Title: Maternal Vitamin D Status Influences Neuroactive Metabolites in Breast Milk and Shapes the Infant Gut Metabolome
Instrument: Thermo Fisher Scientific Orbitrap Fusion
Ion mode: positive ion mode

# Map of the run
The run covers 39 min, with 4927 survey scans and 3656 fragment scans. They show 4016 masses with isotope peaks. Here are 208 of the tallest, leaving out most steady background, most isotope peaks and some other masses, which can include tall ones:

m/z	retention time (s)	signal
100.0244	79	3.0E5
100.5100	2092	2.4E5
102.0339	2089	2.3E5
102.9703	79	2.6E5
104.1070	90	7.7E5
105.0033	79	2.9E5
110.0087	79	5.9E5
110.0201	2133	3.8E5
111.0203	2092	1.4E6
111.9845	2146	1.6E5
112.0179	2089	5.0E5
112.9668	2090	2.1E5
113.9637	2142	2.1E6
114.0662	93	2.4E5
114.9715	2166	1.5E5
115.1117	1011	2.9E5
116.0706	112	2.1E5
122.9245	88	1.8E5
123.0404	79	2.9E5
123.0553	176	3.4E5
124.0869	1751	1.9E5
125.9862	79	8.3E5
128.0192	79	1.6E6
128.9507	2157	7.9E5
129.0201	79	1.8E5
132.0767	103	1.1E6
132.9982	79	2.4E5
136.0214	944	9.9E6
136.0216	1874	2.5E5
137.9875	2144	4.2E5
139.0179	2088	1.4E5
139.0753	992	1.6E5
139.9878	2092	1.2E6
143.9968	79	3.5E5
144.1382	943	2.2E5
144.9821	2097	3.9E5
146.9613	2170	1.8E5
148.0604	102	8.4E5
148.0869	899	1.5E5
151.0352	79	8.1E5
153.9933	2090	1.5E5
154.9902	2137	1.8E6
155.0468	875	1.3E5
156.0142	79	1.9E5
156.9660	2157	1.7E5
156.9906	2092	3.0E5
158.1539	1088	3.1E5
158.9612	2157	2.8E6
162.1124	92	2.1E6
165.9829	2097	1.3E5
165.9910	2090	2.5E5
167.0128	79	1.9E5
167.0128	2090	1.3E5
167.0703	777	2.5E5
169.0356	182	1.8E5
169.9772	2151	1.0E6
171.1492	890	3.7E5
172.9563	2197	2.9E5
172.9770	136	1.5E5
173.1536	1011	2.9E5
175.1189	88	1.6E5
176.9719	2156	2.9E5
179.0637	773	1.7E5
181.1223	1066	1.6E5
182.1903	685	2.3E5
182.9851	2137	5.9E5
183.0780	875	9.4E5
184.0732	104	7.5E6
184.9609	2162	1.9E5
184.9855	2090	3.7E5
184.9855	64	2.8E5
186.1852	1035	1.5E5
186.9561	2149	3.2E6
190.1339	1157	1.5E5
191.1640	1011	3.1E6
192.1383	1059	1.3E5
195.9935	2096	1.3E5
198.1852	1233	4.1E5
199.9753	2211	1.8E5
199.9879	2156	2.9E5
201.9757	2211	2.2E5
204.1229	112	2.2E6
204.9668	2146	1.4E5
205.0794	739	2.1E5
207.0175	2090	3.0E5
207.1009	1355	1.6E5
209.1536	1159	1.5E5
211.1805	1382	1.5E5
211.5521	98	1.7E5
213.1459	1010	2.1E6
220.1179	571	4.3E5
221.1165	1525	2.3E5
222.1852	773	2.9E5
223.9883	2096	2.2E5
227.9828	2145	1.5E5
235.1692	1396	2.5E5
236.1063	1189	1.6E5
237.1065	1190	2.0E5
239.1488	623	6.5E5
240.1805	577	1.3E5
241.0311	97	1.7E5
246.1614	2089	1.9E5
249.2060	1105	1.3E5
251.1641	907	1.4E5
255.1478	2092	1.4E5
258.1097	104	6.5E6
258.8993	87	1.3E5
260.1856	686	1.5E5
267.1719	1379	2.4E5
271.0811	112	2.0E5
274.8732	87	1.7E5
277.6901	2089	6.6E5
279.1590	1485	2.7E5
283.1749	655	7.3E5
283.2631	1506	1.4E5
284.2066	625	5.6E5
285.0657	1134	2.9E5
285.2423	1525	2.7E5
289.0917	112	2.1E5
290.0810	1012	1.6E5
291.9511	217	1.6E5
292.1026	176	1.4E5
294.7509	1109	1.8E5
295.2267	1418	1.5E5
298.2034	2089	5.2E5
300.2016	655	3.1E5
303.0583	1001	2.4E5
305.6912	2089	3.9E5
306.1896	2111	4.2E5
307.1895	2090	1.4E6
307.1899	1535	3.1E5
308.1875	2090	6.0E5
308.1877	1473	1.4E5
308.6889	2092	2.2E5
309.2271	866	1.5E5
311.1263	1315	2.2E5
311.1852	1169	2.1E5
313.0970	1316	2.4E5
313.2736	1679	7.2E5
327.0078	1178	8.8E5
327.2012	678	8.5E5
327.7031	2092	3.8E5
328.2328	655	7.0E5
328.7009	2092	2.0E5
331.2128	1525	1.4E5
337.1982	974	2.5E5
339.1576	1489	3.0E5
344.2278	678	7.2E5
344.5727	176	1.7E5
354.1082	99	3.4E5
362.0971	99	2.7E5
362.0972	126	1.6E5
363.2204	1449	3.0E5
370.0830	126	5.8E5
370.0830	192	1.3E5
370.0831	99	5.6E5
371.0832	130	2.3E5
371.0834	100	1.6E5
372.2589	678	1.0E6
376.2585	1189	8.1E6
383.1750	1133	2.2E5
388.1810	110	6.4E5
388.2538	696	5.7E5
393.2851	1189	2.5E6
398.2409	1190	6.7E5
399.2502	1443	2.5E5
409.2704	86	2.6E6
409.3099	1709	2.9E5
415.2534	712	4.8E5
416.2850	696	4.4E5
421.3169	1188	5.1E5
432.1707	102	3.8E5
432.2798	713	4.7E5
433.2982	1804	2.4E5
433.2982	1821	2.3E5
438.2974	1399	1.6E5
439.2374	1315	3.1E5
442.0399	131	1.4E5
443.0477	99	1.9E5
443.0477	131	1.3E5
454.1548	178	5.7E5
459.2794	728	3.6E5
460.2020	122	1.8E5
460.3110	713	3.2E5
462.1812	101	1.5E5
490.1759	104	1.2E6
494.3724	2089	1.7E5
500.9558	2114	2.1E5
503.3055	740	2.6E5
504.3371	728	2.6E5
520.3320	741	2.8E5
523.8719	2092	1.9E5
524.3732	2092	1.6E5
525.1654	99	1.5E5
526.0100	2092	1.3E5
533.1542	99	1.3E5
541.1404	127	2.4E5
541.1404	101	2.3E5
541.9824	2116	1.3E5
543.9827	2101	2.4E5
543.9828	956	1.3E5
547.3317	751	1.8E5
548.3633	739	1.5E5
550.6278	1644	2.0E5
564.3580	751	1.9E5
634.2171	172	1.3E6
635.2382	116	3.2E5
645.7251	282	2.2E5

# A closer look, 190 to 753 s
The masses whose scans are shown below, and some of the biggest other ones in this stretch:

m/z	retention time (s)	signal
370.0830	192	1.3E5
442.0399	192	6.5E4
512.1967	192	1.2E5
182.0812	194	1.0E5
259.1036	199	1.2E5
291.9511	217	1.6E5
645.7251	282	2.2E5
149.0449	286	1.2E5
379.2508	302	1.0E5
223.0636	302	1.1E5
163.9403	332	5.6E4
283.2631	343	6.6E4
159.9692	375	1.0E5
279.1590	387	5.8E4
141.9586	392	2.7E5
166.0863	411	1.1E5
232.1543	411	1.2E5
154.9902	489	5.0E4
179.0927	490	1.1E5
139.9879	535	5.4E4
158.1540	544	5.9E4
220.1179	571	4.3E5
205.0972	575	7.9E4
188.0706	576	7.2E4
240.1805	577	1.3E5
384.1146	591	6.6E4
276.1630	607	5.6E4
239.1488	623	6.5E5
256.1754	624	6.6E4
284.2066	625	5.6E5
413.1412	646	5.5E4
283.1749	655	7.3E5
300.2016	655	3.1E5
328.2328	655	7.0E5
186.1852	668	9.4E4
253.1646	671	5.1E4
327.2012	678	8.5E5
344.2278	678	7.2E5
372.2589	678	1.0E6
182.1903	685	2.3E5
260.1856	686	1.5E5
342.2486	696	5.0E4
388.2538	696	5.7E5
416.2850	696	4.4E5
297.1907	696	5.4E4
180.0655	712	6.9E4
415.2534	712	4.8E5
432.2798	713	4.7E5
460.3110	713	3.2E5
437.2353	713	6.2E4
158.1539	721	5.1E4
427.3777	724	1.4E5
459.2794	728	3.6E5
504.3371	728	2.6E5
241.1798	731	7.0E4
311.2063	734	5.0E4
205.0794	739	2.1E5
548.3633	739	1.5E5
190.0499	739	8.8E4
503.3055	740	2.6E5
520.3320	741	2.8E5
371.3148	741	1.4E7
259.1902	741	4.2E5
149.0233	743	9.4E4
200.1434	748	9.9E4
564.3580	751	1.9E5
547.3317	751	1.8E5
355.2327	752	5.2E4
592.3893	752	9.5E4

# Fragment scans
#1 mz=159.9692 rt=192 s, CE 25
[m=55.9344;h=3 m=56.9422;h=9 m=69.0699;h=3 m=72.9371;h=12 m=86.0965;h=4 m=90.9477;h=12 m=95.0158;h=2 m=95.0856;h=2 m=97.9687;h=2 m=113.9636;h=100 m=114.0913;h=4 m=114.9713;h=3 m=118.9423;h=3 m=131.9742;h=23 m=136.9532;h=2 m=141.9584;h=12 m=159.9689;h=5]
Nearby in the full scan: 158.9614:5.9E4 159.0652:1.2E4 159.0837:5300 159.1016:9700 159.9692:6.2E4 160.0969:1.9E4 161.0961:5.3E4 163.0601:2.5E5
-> Likely inorganic or metal-containing ion. Confidence 0.80.

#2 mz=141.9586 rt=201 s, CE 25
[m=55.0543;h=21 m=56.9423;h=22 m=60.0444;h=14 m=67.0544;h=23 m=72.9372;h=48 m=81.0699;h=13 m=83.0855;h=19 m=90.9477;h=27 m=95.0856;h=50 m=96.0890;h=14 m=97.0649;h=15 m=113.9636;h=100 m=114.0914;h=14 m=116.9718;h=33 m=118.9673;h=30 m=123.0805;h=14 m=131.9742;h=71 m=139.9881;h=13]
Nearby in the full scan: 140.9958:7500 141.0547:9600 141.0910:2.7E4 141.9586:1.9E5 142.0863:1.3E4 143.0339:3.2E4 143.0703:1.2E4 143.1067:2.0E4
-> Likely inorganic or metal-containing ion. Confidence 0.80.

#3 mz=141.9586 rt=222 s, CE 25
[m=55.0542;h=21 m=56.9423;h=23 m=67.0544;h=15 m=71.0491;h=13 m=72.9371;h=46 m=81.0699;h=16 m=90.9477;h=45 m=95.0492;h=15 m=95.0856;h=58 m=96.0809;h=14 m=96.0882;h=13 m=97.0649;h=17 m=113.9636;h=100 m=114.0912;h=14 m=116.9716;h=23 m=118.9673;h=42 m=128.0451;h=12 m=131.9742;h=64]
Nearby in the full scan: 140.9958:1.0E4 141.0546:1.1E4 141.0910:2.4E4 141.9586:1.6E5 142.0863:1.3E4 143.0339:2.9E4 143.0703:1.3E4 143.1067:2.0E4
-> Likely inorganic or metal-containing ion. Confidence 0.80.

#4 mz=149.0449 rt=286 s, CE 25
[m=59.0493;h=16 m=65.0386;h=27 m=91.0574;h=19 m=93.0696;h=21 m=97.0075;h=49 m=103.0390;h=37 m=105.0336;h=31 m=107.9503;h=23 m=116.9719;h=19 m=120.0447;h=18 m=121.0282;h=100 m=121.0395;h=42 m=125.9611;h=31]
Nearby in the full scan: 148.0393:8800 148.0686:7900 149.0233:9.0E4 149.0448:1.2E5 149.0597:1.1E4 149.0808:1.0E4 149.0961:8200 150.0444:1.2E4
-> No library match. Formula: undetermined. Mass differences fit CH2O2 to 103.0390. Fragments with one fitting formula: 103.0390 C4H7O3+, 59.0493 C3H7O+. The spectrum may be mixed.

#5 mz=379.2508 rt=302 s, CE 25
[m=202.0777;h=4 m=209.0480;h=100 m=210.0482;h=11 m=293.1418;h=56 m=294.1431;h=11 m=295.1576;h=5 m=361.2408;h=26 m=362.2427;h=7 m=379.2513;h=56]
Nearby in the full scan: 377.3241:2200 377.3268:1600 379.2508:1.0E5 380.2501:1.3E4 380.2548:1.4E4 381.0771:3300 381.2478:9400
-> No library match. Ranked ion formulas (unconfirmed): C19H39O5S+, score 0.88. If right, neutral C19H38O5S, [M+H]+. Mass differences fit H2O to 361.2408.

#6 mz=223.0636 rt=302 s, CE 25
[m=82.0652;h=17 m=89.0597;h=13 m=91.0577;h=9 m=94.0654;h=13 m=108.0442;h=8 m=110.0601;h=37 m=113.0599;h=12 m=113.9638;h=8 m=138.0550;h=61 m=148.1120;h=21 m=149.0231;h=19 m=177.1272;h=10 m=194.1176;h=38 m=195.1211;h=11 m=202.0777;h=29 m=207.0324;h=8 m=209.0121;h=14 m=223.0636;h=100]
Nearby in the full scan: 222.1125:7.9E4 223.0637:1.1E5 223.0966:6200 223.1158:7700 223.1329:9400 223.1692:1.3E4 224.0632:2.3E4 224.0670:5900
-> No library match. Formula: undetermined. Fragments with one fitting formula: 113.0599 C6H9O2+, 110.0601 C6H8NO+, 94.0654 C6H8N+, 89.0597 C4H9O2+, 82.0652 C5H8N+.

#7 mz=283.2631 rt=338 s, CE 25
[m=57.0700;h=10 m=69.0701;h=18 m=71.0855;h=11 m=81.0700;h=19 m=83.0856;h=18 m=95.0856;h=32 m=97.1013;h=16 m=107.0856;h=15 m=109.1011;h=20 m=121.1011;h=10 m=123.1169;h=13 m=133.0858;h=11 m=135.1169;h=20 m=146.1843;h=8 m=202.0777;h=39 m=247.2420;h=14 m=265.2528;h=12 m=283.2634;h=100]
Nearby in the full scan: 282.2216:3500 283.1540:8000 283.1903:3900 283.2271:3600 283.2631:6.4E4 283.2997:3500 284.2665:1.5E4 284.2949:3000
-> C18H35O2+; most likely C18H34O2 as [M+H]+. No structure assigned. Confidence 0.98.

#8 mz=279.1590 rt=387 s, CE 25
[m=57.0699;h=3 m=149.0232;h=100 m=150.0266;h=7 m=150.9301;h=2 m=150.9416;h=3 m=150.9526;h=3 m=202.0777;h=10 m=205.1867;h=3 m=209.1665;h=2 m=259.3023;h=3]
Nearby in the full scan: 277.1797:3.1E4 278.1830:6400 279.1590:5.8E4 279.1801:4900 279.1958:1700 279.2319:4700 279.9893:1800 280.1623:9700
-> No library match. Ranked ion formulas (unconfirmed): C16H23O4+, score 0.44.

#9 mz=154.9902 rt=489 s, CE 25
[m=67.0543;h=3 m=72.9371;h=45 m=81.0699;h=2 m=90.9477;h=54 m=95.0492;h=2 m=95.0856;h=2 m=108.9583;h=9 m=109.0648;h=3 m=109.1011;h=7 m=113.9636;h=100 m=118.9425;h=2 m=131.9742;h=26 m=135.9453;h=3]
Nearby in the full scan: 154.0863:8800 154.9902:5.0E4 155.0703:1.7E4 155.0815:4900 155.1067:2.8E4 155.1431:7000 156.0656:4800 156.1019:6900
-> Likely inorganic or metal-containing ion. Confidence 0.80. The spectrum may be mixed.

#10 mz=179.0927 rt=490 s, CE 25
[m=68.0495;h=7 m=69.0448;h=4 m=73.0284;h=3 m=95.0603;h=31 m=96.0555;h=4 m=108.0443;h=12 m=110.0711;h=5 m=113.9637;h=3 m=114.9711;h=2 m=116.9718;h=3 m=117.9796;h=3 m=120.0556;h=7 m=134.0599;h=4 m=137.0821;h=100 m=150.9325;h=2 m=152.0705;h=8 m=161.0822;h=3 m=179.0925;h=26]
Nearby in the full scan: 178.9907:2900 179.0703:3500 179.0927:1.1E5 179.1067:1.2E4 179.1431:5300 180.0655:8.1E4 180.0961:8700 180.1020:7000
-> C8H11N4O+; most likely C8H10N4O as [M+H]+. No structure assigned. Confidence 0.89.

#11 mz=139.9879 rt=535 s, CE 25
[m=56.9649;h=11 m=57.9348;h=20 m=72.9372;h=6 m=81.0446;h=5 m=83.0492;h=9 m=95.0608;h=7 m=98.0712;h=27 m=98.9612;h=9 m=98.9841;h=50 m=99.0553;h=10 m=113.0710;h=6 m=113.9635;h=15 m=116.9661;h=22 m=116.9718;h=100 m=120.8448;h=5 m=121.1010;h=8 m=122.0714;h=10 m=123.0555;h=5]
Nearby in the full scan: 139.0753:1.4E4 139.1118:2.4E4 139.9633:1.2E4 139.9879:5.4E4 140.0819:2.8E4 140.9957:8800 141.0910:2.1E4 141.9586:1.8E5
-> Likely inorganic or metal-containing ion. Confidence 0.80. The spectrum may be mixed.

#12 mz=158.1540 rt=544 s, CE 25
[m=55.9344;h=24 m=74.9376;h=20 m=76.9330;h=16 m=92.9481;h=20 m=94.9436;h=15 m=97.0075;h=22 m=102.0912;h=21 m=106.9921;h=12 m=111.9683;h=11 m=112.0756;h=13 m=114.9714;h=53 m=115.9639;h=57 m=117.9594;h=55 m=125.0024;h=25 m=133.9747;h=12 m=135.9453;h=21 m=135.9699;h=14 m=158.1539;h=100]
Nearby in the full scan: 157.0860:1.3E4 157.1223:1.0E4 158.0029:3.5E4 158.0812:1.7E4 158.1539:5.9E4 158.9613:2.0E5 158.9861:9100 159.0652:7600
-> Ion formula probably C9H20NO+. This spectrum alone may not be enough to confirm it. Much of the strong signal is not assigned to this ion. The spectrum may be mixed.

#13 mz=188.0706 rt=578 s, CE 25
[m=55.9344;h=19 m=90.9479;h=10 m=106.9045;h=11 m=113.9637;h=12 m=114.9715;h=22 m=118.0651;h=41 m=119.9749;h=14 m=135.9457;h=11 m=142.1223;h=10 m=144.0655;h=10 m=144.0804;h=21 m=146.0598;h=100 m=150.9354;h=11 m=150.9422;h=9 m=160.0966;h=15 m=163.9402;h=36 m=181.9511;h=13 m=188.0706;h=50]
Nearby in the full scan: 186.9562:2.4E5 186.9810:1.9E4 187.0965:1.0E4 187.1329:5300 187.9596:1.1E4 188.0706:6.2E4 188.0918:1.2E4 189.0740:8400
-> Composition C11H10NO2+; not identified further.

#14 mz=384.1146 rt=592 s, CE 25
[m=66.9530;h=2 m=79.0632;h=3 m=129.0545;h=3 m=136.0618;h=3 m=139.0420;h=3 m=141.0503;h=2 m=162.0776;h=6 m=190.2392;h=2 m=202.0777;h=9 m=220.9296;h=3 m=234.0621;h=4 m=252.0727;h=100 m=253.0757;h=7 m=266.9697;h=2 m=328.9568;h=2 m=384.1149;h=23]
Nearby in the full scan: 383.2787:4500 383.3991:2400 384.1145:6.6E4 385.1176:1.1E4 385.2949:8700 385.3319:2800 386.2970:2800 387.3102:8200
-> Likely S-N6-succinyladenosine, O=C(O)CC(Nc1ncnc2c1ncn2C1OC(CO)C(O)C1O)C(=O)O (C14H17N5O8, [M+H]+). Confidence 0.89. Likely class: Purine nucleosides.
Chance of each structure for C14H17N5O8 [M+H]+:
- S-N6-succinyladenosine, O=C(O)CC(Nc1ncnc2c1ncn2C1OC(CO)C(O)C1O)C(=O)O (0.89)
- other (0.11)

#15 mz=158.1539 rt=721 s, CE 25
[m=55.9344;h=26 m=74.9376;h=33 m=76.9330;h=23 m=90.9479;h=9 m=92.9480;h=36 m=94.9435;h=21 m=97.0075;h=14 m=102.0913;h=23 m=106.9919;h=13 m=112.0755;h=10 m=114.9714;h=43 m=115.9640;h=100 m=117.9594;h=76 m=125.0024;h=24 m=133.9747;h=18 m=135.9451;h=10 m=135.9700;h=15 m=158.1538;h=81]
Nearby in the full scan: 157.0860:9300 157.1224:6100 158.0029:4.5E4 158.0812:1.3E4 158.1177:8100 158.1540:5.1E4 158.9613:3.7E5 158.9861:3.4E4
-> Ion formula probably C9H20NO+. This spectrum alone may not be enough to confirm it. Much of the strong signal is not assigned to this ion. The spectrum may be mixed.

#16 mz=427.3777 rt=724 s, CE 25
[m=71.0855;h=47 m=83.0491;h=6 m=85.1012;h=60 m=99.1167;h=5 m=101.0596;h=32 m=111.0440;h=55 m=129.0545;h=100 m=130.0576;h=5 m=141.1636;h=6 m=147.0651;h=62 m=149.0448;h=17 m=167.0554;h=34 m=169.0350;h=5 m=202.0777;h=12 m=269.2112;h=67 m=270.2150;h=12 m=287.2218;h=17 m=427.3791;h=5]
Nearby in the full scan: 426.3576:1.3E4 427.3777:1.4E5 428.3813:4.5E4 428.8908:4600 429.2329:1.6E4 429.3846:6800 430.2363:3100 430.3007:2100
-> C26H51O4+; most likely C26H50O4 as [M+H]+. No structure assigned. Confidence 0.99. Likely class: Fatty Acyls.
Chance of each structure for C26H50O4 [M+H]+:
- bis(8-methylnonyl) hexanedioate, CC(C)CCCCCCCOC(=O)CCCCC(=O)OCCCCCCCC(C)C (0.21)
- didecyl hexanedioate, CCCCCCCCCCOC(=O)CCCCC(=O)OCCCCCCCCCC (0.05)
- CC(C)CCCC(C)CCOC(=O)CCCCC(=O)OCCC(C)CCCC(C)C (in silico) (0.04)
- bis(5-methyl-2-propan-2-ylhexyl) hexanedioate, CC(C)CCC(COC(=O)CCCCC(=O)OCC(CCC(C)C)C(C)C)C(C)C (0.04)
- bis(2-ethyloctyl) hexanedioate, CCCCCCC(CC)COC(=O)CCCCC(=O)OCC(CC)CCCCCC (0.04)
- other (0.62)

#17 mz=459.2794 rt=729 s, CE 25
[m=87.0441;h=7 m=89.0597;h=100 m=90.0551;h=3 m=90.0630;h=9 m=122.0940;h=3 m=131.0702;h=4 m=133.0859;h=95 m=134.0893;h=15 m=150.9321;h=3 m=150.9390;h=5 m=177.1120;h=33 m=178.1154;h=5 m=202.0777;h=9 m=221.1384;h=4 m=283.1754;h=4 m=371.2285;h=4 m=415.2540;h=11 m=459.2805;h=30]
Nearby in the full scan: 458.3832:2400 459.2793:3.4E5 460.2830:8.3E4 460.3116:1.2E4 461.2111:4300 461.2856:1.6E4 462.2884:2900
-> Formula C20H42O11, ion [M+H]+. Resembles decaethylene glycol (C(COCCOCCOCCOCCO)OCCOCCOCCOCCOCCO) but not peak for peak; possibly an isomer.

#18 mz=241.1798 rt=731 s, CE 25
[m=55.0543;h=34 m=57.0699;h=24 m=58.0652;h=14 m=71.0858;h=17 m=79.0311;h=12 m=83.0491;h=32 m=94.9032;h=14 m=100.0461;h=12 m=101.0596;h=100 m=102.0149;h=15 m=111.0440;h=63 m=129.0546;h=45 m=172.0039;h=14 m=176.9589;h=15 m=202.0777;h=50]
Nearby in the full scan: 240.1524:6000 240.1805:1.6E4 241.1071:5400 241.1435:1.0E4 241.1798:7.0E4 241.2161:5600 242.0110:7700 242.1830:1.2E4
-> Composition C14H25O3+; not identified further. Confidence 0.99.

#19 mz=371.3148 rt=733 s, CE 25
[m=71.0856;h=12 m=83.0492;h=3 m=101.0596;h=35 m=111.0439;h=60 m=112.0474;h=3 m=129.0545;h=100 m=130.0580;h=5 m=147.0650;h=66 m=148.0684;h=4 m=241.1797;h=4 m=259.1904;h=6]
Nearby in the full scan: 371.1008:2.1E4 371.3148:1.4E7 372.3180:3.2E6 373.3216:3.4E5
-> Putatively Di(2-ethylhexyl) adipate (C22H42O4, [M+H]+): CCCCC(CC)COC(=O)CCCCC(=O)OCC(CC)CCCC. Class: Lipids and lipid-like molecules > Fatty Acyls.

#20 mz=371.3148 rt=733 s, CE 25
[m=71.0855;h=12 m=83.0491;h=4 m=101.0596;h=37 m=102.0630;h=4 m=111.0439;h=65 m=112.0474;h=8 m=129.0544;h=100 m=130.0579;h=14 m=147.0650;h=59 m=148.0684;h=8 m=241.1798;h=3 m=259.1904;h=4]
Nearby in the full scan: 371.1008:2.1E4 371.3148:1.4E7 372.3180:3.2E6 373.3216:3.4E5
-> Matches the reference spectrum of Di(2-ethylhexyl) adipate. Formula C22H42O4, ion [M+H]+, structure CCCCC(CC)COC(=O)CCCCC(=O)OCC(CC)CCCC. Class: Lipids and lipid-like molecules > Fatty Acyls.

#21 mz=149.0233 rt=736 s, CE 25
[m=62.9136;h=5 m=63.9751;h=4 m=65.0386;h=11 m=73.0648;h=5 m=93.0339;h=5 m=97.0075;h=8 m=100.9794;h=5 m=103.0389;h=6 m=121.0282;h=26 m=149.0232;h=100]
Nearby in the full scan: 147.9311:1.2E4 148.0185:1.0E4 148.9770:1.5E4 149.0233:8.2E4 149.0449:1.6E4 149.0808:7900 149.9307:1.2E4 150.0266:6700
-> Composition C8H5O3+; not identified further. Confidence 1.00.

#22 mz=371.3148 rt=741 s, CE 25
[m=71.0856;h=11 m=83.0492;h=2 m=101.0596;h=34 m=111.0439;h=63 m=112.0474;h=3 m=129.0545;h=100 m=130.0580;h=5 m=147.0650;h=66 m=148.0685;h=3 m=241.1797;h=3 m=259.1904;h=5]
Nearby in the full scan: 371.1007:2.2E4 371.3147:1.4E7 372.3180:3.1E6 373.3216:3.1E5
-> [M+H]+ of Di(2-ethylhexyl) adipate (C22H42O4); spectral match. CCCCC(CC)COC(=O)CCCCC(=O)OCC(CC)CCCC

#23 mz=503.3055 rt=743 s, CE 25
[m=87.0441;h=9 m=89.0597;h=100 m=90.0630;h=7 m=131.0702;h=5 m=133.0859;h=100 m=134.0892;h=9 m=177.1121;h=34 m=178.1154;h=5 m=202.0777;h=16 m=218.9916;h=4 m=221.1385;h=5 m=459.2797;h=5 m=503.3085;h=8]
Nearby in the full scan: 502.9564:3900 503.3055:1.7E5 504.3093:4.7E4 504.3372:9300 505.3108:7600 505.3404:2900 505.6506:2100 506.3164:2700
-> C22H46O12, seen as [M+H]+. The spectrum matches undecaethylene glycol, OCCOCCOCCOCCOCCOCCOCCOCCOCCOCCOCCO (MSI level 2). Class: Organic oxygen compounds > Organooxygen compounds.

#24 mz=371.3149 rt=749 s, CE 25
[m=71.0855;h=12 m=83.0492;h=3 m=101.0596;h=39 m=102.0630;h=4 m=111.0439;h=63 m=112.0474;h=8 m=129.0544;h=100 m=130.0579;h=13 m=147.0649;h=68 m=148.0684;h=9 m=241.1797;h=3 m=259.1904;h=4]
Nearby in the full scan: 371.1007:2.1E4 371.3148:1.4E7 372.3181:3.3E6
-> Putatively Di(2-ethylhexyl) adipate (C22H42O4, [M+H]+): CCCCC(CC)COC(=O)CCCCC(=O)OCC(CC)CCCC

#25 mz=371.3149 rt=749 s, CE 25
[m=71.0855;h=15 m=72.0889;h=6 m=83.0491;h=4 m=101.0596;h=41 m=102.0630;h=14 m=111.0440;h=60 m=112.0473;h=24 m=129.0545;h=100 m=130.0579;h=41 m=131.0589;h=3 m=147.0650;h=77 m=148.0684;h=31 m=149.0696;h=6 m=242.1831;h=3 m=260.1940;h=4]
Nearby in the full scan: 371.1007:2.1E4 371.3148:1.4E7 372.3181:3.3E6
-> Tentative: Di(2-ethylhexyl) adipate (C22H42O4, [M+H]+), CCCCC(CC)COC(=O)CCCCC(=O)OCC(CC)CCCC, or a close isomer.

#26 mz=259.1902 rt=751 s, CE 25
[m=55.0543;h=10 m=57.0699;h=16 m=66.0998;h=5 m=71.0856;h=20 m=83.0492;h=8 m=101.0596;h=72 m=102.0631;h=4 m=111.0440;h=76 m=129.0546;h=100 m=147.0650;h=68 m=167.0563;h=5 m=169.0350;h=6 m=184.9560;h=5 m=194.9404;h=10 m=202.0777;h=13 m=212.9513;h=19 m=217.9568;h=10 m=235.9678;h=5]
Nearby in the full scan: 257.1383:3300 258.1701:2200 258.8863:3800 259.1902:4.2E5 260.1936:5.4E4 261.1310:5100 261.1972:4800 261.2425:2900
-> C14H27O4+; most likely C14H26O4 as [M+H]+. No structure assigned. Confidence 0.98.
Chance of each structure for C14H26O4 [M+H]+:
- Mono(2-ethylhexyl) adipate, CCCCC(CC)COC(=O)CCCCC(=O)O (0.12)
- Diisobutyl adipate, CC(C)COC(=O)CCCCC(=O)OCC(C)C (0.06)
- dibutyladipate, CCCCOC(=O)CCCCC(=O)OCCCC (0.04)
- other (0.78)

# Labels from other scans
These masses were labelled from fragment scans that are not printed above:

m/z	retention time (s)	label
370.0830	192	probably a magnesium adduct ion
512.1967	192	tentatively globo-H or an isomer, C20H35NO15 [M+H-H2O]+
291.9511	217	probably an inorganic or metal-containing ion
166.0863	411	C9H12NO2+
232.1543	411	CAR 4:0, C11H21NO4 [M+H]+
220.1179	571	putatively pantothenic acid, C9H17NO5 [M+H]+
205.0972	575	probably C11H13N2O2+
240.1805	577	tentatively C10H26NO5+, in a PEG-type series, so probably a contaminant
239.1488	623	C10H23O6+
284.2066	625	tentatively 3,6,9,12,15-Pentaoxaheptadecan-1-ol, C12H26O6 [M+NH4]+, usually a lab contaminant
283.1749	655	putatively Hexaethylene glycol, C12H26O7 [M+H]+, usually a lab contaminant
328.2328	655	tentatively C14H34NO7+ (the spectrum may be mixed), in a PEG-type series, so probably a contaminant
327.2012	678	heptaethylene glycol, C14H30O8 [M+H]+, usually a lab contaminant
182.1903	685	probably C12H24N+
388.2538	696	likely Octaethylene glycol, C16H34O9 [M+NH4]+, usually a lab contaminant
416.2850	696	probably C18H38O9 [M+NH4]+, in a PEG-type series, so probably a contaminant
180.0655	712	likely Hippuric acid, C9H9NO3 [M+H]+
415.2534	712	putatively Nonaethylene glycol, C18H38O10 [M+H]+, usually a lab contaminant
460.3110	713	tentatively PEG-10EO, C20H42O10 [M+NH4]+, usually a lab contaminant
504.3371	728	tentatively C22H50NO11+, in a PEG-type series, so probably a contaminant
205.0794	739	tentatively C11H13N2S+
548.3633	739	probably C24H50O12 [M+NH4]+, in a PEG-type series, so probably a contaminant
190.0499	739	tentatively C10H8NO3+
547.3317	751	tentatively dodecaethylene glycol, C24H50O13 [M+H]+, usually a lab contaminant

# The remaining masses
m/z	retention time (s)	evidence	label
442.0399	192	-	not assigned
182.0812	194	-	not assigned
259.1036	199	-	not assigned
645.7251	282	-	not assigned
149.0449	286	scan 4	not assigned
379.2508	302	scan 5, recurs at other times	not assigned (perhaps background, or a peak's tail)
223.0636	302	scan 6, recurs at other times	not assigned (perhaps background, or a peak's tail)
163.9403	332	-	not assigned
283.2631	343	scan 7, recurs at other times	probably C18H34O2 [M+H]+ (perhaps background, or a peak's tail)
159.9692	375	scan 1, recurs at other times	probably an inorganic or metal-containing ion (perhaps background, or a peak's tail)
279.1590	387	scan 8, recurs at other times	not assigned (perhaps background, or a peak's tail)
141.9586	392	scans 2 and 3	probably an inorganic or metal-containing ion
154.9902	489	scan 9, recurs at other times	probably an inorganic or metal-containing ion (perhaps background, or a peak's tail)
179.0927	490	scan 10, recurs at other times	probably C8H10N4O [M+H]+ (perhaps background, or a peak's tail)
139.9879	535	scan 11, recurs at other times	probably an inorganic or metal-containing ion (perhaps background, or a peak's tail)
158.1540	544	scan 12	tentatively C9H20NO+ (the spectrum may be mixed)
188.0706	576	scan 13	probably C11H10NO2+
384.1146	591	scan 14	likely S-N6-succinyladenosine, C14H17N5O8 [M+H]+
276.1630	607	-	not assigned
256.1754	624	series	likely a PEG-type polymer or detergent, in a series 44.026 Da apart in neutral mass
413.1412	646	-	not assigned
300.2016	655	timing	probably [M+NH4]+ of the molecule that gives 283.1749 (putatively Hexaethylene glycol), usually a lab contaminant
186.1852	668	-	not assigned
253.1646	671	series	likely a PEG-type polymer or detergent, in a series 44.026 Da apart in neutral mass
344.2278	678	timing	probably [M+NH4]+ of the molecule that gives 327.2012 (heptaethylene glycol), usually a lab contaminant
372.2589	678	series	likely a PEG-type polymer or detergent, in a series 44.026 Da apart in neutral mass
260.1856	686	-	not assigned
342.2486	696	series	likely a PEG-type polymer or detergent, in a series 44.026 Da apart in neutral mass
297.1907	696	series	likely a PEG-type polymer or detergent, in a series 44.026 Da apart in neutral mass
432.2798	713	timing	probably [M+NH4]+ of the molecule that gives 415.2534 (putatively Nonaethylene glycol), usually a lab contaminant
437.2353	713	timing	probably [M+Na]+ of the molecule that gives 415.2534 (putatively Nonaethylene glycol), usually a lab contaminant
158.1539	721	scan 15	tentatively C9H20NO+ (the spectrum may be mixed)
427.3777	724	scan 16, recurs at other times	probably C26H50O4 [M+H]+ (perhaps background, or a peak's tail)
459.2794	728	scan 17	tentatively decaethylene glycol or an isomer, C20H42O11 [M+H]+, usually a lab contaminant
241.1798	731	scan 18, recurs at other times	C14H25O3+ (perhaps background, or a peak's tail)
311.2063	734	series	likely a PEG-type polymer or detergent, in a series 44.026 Da apart in neutral mass
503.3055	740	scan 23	putatively undecaethylene glycol, C22H46O12 [M+H]+, usually a lab contaminant
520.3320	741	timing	probably [M+NH4]+ of the molecule that gives 503.3055 (putatively undecaethylene glycol), usually a lab contaminant
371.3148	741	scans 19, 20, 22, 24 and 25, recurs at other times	putatively Di(2-ethylhexyl) adipate, C22H42O4 [M+H]+, usually a lab contaminant (perhaps background, or a peak's tail)
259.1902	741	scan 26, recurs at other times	probably C14H26O4 [M+H]+ (perhaps background, or a peak's tail)
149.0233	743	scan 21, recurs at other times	C8H5O3+ (perhaps background, or a peak's tail)
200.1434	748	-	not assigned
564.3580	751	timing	probably [M+NH4]+ of the molecule that gives 547.3317 (tentatively dodecaethylene glycol), usually a lab contaminant
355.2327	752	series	likely a PEG-type polymer or detergent, in a series 44.026 Da apart in neutral mass
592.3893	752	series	likely a PEG-type polymer or detergent, in a series 44.026 Da apart in neutral mass

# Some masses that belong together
- At 655 s, 2 masses probably come from one molecule, putatively Hexaethylene glycol (C12H26O7), usually a lab contaminant: 283.1749 [M+H]+ and 300.2016 [M+NH4]+.
- At 678 s, 2 masses probably come from one molecule, heptaethylene glycol (C14H30O8), usually a lab contaminant: 327.2012 [M+H]+ and 344.2278 [M+NH4]+.
- At 712 s, 3 masses probably come from one molecule, putatively Nonaethylene glycol (C18H38O10), usually a lab contaminant: 415.2534 [M+H]+, 437.2353 [M+Na]+ and 432.2798 [M+NH4]+.
- At 740 s, 2 masses probably come from one molecule, putatively undecaethylene glycol (C22H46O12), usually a lab contaminant: 503.3055 [M+H]+ and 520.3320 [M+NH4]+.
- At 751 s, 2 masses probably come from one molecule, tentatively dodecaethylene glycol (C24H50O13), usually a lab contaminant: 547.3317 [M+H]+ and 564.3580 [M+NH4]+.